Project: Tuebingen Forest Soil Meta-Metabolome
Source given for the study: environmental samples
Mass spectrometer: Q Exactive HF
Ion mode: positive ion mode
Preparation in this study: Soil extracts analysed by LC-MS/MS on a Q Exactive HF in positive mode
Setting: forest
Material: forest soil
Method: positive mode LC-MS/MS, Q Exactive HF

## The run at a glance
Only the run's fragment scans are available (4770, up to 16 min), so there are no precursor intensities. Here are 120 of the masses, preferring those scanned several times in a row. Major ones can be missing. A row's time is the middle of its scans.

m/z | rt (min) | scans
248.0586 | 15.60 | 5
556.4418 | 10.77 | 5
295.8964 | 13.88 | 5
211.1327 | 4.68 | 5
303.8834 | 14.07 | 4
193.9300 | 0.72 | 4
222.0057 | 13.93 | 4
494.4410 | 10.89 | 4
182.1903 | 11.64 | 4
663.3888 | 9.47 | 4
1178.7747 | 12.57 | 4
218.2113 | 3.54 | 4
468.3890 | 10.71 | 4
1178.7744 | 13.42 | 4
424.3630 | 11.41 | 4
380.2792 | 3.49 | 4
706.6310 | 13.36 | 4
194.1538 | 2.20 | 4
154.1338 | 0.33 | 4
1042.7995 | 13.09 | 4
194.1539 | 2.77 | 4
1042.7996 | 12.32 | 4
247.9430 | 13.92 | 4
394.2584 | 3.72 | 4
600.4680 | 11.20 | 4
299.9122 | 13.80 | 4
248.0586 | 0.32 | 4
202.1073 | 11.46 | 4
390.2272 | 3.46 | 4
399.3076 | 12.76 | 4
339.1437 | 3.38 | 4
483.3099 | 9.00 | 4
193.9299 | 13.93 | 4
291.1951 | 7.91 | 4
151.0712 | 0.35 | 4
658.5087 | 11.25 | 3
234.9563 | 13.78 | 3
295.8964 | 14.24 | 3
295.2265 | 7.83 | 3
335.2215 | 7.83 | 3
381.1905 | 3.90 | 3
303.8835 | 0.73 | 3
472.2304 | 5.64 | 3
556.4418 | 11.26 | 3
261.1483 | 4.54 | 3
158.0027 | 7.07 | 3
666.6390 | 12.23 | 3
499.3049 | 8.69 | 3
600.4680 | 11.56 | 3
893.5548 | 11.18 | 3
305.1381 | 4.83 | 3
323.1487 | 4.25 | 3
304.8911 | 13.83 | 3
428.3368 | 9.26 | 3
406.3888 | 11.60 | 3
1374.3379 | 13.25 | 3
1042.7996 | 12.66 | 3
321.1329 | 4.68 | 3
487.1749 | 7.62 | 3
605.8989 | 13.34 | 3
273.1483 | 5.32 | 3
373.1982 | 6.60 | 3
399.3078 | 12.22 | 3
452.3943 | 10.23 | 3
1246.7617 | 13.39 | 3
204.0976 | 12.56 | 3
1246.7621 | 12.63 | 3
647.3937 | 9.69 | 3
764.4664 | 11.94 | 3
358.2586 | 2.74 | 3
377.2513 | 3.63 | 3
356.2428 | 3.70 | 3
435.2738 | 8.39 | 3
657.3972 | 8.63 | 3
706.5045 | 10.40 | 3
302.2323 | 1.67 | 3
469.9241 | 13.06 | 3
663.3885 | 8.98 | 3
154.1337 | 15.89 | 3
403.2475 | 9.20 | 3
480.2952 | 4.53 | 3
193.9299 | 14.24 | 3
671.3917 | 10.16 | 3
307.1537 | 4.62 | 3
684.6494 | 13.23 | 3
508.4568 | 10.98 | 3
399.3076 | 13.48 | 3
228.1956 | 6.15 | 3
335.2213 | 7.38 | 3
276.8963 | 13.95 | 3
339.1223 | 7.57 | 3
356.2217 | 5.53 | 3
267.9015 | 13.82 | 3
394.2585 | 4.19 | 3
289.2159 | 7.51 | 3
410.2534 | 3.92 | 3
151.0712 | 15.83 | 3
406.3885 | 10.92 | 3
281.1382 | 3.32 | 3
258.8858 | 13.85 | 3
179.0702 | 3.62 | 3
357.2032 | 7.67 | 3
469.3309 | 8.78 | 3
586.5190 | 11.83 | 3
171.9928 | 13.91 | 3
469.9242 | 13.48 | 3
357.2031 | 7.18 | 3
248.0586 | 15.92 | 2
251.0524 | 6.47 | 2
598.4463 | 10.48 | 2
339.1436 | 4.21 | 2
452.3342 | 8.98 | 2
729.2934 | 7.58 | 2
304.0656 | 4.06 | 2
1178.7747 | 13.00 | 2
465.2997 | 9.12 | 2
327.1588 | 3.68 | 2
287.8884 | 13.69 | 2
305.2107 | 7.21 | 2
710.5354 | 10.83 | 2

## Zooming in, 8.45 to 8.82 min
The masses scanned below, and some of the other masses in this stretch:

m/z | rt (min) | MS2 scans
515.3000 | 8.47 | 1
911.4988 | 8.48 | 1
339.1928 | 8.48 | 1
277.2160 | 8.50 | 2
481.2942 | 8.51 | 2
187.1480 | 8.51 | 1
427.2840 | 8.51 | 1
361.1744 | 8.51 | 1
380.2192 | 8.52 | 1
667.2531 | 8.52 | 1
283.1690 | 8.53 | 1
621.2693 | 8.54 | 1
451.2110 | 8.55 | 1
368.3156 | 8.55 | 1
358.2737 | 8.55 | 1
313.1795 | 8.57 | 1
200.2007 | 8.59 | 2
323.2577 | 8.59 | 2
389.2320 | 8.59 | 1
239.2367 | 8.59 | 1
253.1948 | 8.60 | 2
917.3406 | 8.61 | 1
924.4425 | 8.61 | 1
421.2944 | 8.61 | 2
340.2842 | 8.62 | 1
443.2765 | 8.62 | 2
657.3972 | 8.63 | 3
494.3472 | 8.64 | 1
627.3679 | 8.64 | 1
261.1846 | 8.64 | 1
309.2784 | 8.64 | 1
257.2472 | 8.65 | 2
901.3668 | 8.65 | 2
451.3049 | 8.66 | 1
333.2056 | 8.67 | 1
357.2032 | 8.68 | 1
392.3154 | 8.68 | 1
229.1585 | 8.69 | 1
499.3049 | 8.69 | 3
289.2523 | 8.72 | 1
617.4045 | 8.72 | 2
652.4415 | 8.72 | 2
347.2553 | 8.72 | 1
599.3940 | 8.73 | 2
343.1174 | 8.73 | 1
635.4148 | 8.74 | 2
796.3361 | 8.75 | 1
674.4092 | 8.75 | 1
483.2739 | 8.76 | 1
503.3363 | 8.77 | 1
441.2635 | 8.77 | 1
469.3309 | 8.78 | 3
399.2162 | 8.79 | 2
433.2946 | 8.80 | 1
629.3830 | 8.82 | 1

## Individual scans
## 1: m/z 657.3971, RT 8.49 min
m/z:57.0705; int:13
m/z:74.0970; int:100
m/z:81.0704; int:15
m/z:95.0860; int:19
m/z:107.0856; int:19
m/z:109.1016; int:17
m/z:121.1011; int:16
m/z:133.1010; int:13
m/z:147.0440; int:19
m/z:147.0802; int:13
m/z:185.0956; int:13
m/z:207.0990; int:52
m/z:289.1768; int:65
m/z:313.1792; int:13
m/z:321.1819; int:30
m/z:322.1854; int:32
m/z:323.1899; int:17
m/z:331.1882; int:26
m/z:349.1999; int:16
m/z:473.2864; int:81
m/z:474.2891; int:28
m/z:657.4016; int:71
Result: Assigned ions: 473.2864 C26H42NaO6+, 289.1768 C16H26NaO3+. C36H58NaO9+; most likely C36H58O9 as [M+Na]+. No structure assigned.

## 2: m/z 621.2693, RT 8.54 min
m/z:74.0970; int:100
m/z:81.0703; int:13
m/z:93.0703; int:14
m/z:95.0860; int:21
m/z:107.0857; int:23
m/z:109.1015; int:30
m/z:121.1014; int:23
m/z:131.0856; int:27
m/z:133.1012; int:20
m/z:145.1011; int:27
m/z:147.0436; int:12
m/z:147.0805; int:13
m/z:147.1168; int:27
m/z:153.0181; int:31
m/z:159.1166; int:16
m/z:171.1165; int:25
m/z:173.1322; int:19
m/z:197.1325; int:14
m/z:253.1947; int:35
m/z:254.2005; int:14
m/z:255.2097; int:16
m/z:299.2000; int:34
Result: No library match. No confident formula. Low-mass fragments fit 109.1015 C8H13+, 107.0857 C8H11+, 95.0860 C7H11+, 93.0703 C7H9+, 81.0703 C6H9+.

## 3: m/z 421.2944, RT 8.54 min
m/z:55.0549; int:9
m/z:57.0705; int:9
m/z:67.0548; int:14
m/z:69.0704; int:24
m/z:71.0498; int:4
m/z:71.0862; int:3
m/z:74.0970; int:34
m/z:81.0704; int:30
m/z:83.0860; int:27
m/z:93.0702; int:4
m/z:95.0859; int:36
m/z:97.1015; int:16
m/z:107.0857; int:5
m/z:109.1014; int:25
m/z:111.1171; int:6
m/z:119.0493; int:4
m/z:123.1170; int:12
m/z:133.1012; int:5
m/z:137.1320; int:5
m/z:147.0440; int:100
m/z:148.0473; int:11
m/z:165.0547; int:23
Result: Assigned ions: 147.0440 C9H7O2+, 109.1014 C8H13+, 95.0859 C7H11+, 83.0860 C6H11+, 81.0704 C6H9+, 69.0704 C5H9+. Tentatively O=C(C=Cc1ccc(O)cc1)OC(CCCCCCO)CCCCCCCCCO or a related isomer (C25H40O5, [M+H]+).
Ranked candidates for C25H40O5 [M+H]+:
- O=C(C=Cc1ccc(O)cc1)OC(CCCCCCO)CCCCCCCCCO 0.32
- not listed 0.68

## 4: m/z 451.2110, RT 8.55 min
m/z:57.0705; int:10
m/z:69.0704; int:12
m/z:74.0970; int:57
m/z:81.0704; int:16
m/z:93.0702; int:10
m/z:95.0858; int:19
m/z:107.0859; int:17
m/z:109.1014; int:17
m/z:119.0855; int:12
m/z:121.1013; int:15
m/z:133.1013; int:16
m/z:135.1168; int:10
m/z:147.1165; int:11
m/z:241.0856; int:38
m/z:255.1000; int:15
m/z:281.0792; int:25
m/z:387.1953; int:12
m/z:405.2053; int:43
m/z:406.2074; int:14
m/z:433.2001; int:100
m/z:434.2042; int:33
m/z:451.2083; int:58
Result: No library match. No confident formula. Mass differences fit H2O to 433.2001, CH2O2 to 405.2053, CH2O2 + H2O to 387.1953. Low-mass fragments fit 119.0855 C9H11+, 109.1014 C8H13+, 107.0859 C8H11+, 95.0858 C7H11+, 81.0704 C6H9+.

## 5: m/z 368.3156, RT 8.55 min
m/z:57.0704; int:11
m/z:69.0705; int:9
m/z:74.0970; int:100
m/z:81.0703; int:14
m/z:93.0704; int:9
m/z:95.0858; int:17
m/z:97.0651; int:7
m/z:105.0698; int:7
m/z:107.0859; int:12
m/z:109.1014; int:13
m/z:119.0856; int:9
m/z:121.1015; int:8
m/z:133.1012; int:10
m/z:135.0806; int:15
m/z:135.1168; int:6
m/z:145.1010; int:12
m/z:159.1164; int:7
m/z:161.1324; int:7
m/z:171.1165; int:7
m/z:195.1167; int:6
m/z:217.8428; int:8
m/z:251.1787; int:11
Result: Assigned product ions: 135.0806 C9H11O+, 95.0858 C7H11+. Ion formula C22H42NO3+; adduct and structure open.

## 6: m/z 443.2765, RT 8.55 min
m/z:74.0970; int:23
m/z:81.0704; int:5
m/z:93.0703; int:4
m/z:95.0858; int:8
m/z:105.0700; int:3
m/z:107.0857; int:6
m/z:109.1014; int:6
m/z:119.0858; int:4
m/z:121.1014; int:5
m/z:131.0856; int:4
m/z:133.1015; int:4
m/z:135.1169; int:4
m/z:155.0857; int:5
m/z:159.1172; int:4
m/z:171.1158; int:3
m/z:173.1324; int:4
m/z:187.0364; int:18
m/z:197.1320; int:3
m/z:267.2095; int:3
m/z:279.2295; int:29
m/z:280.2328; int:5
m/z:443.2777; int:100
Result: Elutes with scan 3, and together they fit one molecule, C25H40O5, as [M+H]+ there and [M+Na]+ here. That would make the ion C25H40NaO5+.

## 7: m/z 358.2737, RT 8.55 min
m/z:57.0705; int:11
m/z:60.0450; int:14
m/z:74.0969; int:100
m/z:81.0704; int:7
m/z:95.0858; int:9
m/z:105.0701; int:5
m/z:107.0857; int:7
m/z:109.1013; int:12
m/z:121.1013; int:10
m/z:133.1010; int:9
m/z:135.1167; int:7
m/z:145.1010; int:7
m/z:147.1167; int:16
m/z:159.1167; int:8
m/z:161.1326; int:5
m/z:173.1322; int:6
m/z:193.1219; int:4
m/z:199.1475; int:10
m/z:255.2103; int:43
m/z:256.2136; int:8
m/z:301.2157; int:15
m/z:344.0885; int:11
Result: Fragments: 301.2157 C20H29O2+, 255.2103 C19H27+, 109.1013 C8H13+, 74.0969 C4H12N+, 60.0450 C2H6NO+, 57.0705 C4H9+. Ion formula C23H36NO2+; adduct and structure open.

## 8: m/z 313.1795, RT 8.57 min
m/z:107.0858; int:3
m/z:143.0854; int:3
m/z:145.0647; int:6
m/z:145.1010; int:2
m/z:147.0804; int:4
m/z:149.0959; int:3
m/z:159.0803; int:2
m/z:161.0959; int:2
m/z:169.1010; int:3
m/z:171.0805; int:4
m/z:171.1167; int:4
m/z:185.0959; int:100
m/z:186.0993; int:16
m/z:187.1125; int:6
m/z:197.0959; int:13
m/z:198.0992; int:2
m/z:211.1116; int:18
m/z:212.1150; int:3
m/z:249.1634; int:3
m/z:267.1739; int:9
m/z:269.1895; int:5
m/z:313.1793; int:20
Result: Assigned ions: 211.1116 C15H15O+, 185.0959 C13H13O+. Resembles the [M+H]+ spectrum of 1,4a-dimethyl-9-oxo-7-propan-2-yl-3,4,10,10a-tetrahydro-2H-phenanthrene-1-carboxylic acid (CC(C)c1ccc2c(c1)C(=O)CC1C(C)(C(=O)O)CCCC21C, m/z 315.1955); the precursor differs by -H2. So [M+H]+ of C20H24O3. Probably two fewer hydrogens (one more ring or double bond); the site is not known. The scaffold is a hypothesis.

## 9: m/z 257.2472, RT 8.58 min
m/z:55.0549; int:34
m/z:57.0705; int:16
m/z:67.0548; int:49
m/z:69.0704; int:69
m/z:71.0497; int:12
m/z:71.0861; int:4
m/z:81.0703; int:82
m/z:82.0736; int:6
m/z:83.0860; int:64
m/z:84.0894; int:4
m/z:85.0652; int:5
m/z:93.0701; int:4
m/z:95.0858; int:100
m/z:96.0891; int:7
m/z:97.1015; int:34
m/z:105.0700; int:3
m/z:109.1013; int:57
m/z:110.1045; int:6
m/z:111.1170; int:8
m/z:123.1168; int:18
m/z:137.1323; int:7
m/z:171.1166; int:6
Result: Assigned ions: 95.0858 C7H11+, 83.0860 C6H11+, 81.0703 C6H9+, 69.0704 C5H9+. Ion formula C16H33O2+; adduct and structure open. Class: Fatty Acyls.
Ranked candidates for C16H32O2 [M+H]+:
- 16-hydroxyhexadecan-2-one, CC(=O)CCCCCCCCCCCCCCO 0.09
- OCCCCCCC=CCCCCCCCCO (in silico) 0.08
- not listed 0.83

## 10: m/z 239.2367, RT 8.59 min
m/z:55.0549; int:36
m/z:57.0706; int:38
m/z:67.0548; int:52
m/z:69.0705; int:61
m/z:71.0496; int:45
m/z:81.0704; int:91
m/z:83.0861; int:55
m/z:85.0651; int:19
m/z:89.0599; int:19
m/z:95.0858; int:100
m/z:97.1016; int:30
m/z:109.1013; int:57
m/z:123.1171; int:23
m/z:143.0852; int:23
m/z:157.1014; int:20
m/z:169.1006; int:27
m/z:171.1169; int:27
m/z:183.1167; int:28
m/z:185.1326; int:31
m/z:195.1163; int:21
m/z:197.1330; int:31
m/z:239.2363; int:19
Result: Fragments: 95.0858 C7H11+, 81.0704 C6H9+. Ion formula C16H31O+; adduct and structure open.

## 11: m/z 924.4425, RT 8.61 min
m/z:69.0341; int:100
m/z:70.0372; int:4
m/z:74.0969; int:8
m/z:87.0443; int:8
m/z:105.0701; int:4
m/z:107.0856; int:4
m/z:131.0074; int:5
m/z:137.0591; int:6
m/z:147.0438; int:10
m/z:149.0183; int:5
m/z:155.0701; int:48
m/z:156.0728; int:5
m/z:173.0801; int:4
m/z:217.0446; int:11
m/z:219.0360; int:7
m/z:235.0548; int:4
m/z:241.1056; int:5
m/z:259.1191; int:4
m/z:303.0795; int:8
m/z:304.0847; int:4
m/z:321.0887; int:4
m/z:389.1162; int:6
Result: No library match. No confident formula. Low-mass fragments fit 155.0701 C8H11O3+, 87.0443 C4H7O2+.

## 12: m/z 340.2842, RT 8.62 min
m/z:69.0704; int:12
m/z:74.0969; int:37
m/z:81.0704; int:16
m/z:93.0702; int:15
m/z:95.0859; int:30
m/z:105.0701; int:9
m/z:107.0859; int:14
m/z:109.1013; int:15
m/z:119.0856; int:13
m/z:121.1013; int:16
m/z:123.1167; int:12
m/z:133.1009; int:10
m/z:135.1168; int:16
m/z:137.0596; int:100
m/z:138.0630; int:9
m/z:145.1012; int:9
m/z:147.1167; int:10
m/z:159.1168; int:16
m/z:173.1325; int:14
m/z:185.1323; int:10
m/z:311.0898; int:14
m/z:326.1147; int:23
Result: Ion formula C20H38NO3+; adduct and structure open.

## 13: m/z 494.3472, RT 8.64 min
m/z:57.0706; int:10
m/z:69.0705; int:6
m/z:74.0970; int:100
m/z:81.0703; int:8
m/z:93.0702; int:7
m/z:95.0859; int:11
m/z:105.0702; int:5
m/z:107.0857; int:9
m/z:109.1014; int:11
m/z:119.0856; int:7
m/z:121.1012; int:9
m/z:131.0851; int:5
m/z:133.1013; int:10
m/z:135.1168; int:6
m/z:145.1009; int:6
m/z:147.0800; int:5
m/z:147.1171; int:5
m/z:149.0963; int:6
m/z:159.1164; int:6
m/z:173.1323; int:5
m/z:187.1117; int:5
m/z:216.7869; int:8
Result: Assigned product ions: 109.1014 C8H13+, 107.0857 C8H11+, 95.0859 C7H11+, 57.0706 C4H9+. Ion formula C28H48NO6+; adduct and structure open.

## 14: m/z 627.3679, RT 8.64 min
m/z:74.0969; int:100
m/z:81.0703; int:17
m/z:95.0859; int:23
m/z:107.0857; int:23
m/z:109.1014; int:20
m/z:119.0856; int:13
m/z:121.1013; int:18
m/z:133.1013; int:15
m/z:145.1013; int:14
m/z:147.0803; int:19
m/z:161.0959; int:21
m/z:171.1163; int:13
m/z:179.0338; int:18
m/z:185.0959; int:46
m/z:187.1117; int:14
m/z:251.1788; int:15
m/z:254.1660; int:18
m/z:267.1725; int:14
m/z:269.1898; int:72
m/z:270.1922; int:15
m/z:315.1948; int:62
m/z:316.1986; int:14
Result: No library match. No confident formula. Low-mass fragments fit 119.0856 C9H11+, 109.1014 C8H13+, 107.0857 C8H11+, 95.0859 C7H11+, 81.0703 C6H9+.

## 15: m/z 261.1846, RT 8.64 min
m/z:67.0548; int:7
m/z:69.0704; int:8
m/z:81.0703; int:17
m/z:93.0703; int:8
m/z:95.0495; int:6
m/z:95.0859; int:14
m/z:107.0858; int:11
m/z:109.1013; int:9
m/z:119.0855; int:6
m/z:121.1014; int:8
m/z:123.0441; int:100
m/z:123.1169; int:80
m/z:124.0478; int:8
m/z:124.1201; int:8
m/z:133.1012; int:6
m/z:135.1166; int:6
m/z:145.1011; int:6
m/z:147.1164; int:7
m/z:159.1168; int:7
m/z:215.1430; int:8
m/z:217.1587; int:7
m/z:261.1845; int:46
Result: Ion formula C17H25O2+; adduct and structure open.

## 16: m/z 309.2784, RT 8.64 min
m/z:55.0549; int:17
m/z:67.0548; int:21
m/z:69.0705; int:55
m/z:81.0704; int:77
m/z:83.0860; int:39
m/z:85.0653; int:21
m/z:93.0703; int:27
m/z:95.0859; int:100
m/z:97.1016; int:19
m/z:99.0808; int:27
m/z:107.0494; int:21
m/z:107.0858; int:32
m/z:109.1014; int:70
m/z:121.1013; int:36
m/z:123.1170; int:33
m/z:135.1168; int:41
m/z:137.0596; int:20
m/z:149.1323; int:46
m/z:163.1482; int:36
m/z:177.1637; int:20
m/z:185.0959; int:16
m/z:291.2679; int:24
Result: Ion formula C20H37O2+; adduct and structure open. Class: Fatty Acyls.

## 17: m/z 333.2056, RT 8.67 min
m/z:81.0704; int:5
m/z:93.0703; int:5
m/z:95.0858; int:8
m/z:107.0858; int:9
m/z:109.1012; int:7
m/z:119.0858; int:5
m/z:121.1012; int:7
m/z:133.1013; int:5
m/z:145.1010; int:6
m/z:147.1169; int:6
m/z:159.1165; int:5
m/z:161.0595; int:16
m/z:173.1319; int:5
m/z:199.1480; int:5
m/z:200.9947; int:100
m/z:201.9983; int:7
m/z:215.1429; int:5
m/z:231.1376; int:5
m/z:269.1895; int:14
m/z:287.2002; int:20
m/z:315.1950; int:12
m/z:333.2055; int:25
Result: C20H29O4+; most likely C20H28O4 as [M+H]+. No structure assigned. Much of the strong signal is not assigned to this ion.

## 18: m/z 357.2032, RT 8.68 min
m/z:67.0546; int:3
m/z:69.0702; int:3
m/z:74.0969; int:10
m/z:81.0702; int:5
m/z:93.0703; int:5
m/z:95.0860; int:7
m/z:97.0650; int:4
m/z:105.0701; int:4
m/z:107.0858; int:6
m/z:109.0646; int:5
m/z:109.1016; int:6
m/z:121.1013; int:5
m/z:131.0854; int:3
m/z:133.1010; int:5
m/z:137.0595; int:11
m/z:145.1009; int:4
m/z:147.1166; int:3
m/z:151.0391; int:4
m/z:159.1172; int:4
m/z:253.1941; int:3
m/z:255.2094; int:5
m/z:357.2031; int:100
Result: Assigned ions: 137.0595 C8H9O2+, 107.0858 C8H11+, 95.0860 C7H11+. C20H30NaO4+; most likely C20H30O4 as [M+Na]+. No structure assigned.

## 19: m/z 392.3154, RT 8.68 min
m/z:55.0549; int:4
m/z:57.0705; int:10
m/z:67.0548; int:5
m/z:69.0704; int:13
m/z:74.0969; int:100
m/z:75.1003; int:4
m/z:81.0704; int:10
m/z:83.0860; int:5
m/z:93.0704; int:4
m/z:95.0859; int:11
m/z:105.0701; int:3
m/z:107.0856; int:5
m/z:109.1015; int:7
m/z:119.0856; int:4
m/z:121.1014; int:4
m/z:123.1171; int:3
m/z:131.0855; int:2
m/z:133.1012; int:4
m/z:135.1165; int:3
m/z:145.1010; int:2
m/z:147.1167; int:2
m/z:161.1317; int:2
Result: Fragments: 95.0859 C7H11+, 81.0704 C6H9+, 69.0704 C5H9+, 57.0705 C4H9+. Ion formula C24H42NO3+; adduct and structure open.

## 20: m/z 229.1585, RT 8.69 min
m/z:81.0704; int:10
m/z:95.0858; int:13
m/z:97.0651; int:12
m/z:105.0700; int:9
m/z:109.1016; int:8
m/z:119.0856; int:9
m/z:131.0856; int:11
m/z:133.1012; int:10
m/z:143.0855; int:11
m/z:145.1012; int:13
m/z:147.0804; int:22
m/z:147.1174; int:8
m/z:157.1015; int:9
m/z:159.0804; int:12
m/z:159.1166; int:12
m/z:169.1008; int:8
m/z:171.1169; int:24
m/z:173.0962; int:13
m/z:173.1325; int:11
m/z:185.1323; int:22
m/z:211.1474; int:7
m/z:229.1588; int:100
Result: Assigned product ions: 185.1323 C14H17+, 147.0804 C10H11O+. Ion formula C16H21O+; adduct and structure open.

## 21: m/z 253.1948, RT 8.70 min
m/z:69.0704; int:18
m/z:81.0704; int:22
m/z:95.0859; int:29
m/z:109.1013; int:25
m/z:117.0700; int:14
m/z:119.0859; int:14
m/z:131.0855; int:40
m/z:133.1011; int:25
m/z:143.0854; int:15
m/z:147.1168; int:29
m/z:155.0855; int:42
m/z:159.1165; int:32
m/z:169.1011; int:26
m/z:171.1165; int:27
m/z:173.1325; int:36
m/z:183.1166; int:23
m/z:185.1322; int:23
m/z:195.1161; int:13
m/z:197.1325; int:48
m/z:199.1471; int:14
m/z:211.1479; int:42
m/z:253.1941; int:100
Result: Peaks explained: 211.1479 C16H19+, 197.1325 C15H17+, 155.0855 C12H11+. Ion formula C19H25+; adduct and structure open.

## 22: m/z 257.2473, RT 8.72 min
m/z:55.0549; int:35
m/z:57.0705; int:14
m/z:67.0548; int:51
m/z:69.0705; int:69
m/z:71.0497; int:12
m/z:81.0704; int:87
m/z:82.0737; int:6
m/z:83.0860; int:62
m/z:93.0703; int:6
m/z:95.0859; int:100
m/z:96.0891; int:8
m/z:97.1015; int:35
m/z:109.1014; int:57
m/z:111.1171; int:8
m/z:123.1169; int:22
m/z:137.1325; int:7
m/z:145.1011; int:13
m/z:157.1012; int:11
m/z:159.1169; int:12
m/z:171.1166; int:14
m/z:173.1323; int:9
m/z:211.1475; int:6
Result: Peaks explained: 95.0859 C7H11+, 81.0704 C6H9+. Ion formula C16H33O2+; adduct and structure open.
Ranked candidates for C16H32O2 [M+H]+:
- 16-hydroxyhexadecan-2-one, CC(=O)CCCCCCCCCCCCCCO 0.09
- OCCCCCCC=CCCCCCCCCO (in silico) 0.08
- not listed 0.83

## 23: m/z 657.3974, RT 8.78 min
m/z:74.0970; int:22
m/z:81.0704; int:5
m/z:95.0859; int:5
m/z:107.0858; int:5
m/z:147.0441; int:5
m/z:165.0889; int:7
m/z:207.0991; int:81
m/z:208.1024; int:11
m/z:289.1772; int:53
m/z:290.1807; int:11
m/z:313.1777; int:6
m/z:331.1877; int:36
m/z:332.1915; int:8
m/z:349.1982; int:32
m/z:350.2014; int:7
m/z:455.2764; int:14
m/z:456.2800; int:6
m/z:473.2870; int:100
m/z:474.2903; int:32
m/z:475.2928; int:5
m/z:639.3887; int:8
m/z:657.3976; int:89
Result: C36H58NaO9+; most likely C36H58O9 as [M+Na]+. No structure assigned.

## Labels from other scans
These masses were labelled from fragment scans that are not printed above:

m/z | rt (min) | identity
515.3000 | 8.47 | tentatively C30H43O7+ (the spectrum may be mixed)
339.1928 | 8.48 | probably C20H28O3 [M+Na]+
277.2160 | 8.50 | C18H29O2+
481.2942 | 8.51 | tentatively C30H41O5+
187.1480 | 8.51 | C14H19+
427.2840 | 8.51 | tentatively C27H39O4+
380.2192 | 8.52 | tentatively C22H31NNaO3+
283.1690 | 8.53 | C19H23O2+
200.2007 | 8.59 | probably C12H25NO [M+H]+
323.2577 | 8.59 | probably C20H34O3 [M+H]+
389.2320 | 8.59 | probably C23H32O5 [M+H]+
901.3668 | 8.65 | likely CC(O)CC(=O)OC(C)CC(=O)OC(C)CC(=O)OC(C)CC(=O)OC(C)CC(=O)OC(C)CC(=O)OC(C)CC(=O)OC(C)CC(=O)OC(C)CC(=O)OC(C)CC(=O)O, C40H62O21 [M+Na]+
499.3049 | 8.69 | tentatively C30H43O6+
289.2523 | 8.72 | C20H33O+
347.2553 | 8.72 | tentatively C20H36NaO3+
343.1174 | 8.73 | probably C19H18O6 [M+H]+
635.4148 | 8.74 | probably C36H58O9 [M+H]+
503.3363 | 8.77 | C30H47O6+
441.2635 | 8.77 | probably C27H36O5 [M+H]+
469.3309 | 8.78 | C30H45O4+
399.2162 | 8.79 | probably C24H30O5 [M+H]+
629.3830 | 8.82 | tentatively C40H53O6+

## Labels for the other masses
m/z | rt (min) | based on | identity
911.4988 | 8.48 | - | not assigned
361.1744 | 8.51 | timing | probably [M+2Na-H]+ of the molecule that gives 339.1928 (C20H28O3)
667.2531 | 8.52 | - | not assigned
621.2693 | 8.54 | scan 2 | not assigned
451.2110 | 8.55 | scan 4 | not assigned
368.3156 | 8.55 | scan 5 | C22H42NO3+
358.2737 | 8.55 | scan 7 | C23H36NO2+
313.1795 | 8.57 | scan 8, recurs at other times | probably C20H24O3 [M+H]+ (perhaps background, or a peak's tail)
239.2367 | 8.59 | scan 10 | C16H31O+
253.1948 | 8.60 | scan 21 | C19H25+
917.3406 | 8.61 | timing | probably [M+K]+ of the molecule that gives 901.3668 (C40H62O21)
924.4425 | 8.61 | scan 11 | not assigned
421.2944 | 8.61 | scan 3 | tentatively O=C(C=Cc1ccc(O)cc1)OC(CCCCCCO)CCCCCCCCCO or an isomer, C25H40O5 [M+H]+
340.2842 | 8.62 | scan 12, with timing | probably [M+NH4]+ of the molecule that gives 323.2577 (C20H34O3)
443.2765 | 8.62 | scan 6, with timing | probably [M+Na]+ of the molecule that gives 421.2944 (tentatively O=C(C=Cc1ccc(O)cc1)OC(CCCCCCO)CCCCCCCCCO or an isomer)
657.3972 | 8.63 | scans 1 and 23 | probably C36H58O9 [M+Na]+
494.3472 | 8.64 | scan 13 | C28H48NO6+
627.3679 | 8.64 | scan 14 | not assigned
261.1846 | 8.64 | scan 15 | C17H25O2+
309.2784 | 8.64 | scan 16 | C20H37O2+
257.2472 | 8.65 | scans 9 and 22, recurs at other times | C16H33O2+ (perhaps background, or a peak's tail)
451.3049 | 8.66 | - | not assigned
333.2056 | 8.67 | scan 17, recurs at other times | probably C20H28O4 [M+H]+ (the spectrum may be mixed) (perhaps background, or a peak's tail)
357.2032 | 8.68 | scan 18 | probably C20H30O4 [M+Na]+
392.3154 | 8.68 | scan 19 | C24H42NO3+
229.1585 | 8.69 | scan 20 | C16H21O+
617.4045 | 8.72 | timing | probably [M+H-H2O]+ of the molecule that gives 635.4148 (C36H58O9)
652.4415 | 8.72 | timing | probably [M+NH4]+ of the molecule that gives 635.4148 (C36H58O9)
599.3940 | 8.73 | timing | probably [M+H-2H2O]+ of the molecule that gives 635.4148 (C36H58O9)
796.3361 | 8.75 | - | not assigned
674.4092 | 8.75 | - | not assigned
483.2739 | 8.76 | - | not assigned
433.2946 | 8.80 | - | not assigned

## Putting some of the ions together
- At 8.48 min, 2 masses probably come from one molecule, C20H28O3: 339.1928 [M+Na]+ and 361.1744 [M+2Na-H]+.
- At 8.59 min, 2 masses probably come from one molecule, C20H34O3: 323.2577 [M+H]+ and 340.2842 [M+NH4]+.
- At 8.61 min, 2 masses probably come from one molecule, tentatively O=C(C=Cc1ccc(O)cc1)OC(CCCCCCO)CCCCCCCCCO or an isomer (C25H40O5): 421.2944 [M+H]+ and 443.2765 [M+Na]+.
- At 8.65 min, 2 masses probably come from one molecule, likely CC(O)CC(=O)OC(C)CC(=O)OC(C)CC(=O)OC(C)CC(=O)OC(C)CC(=O)OC(C)CC(=O)OC(C)CC(=O)OC(C)CC(=O)OC(C)CC(=O)OC(C)CC(=O)O (C40H62O21): 901.3668 [M+Na]+ and 917.3406 [M+K]+.
- At 8.74 min, 4 masses probably come from one molecule, C36H58O9: 635.4148 [M+H]+, 652.4415 [M+NH4]+, 617.4045 [M+H-H2O]+ and 599.3940 [M+H-2H2O]+.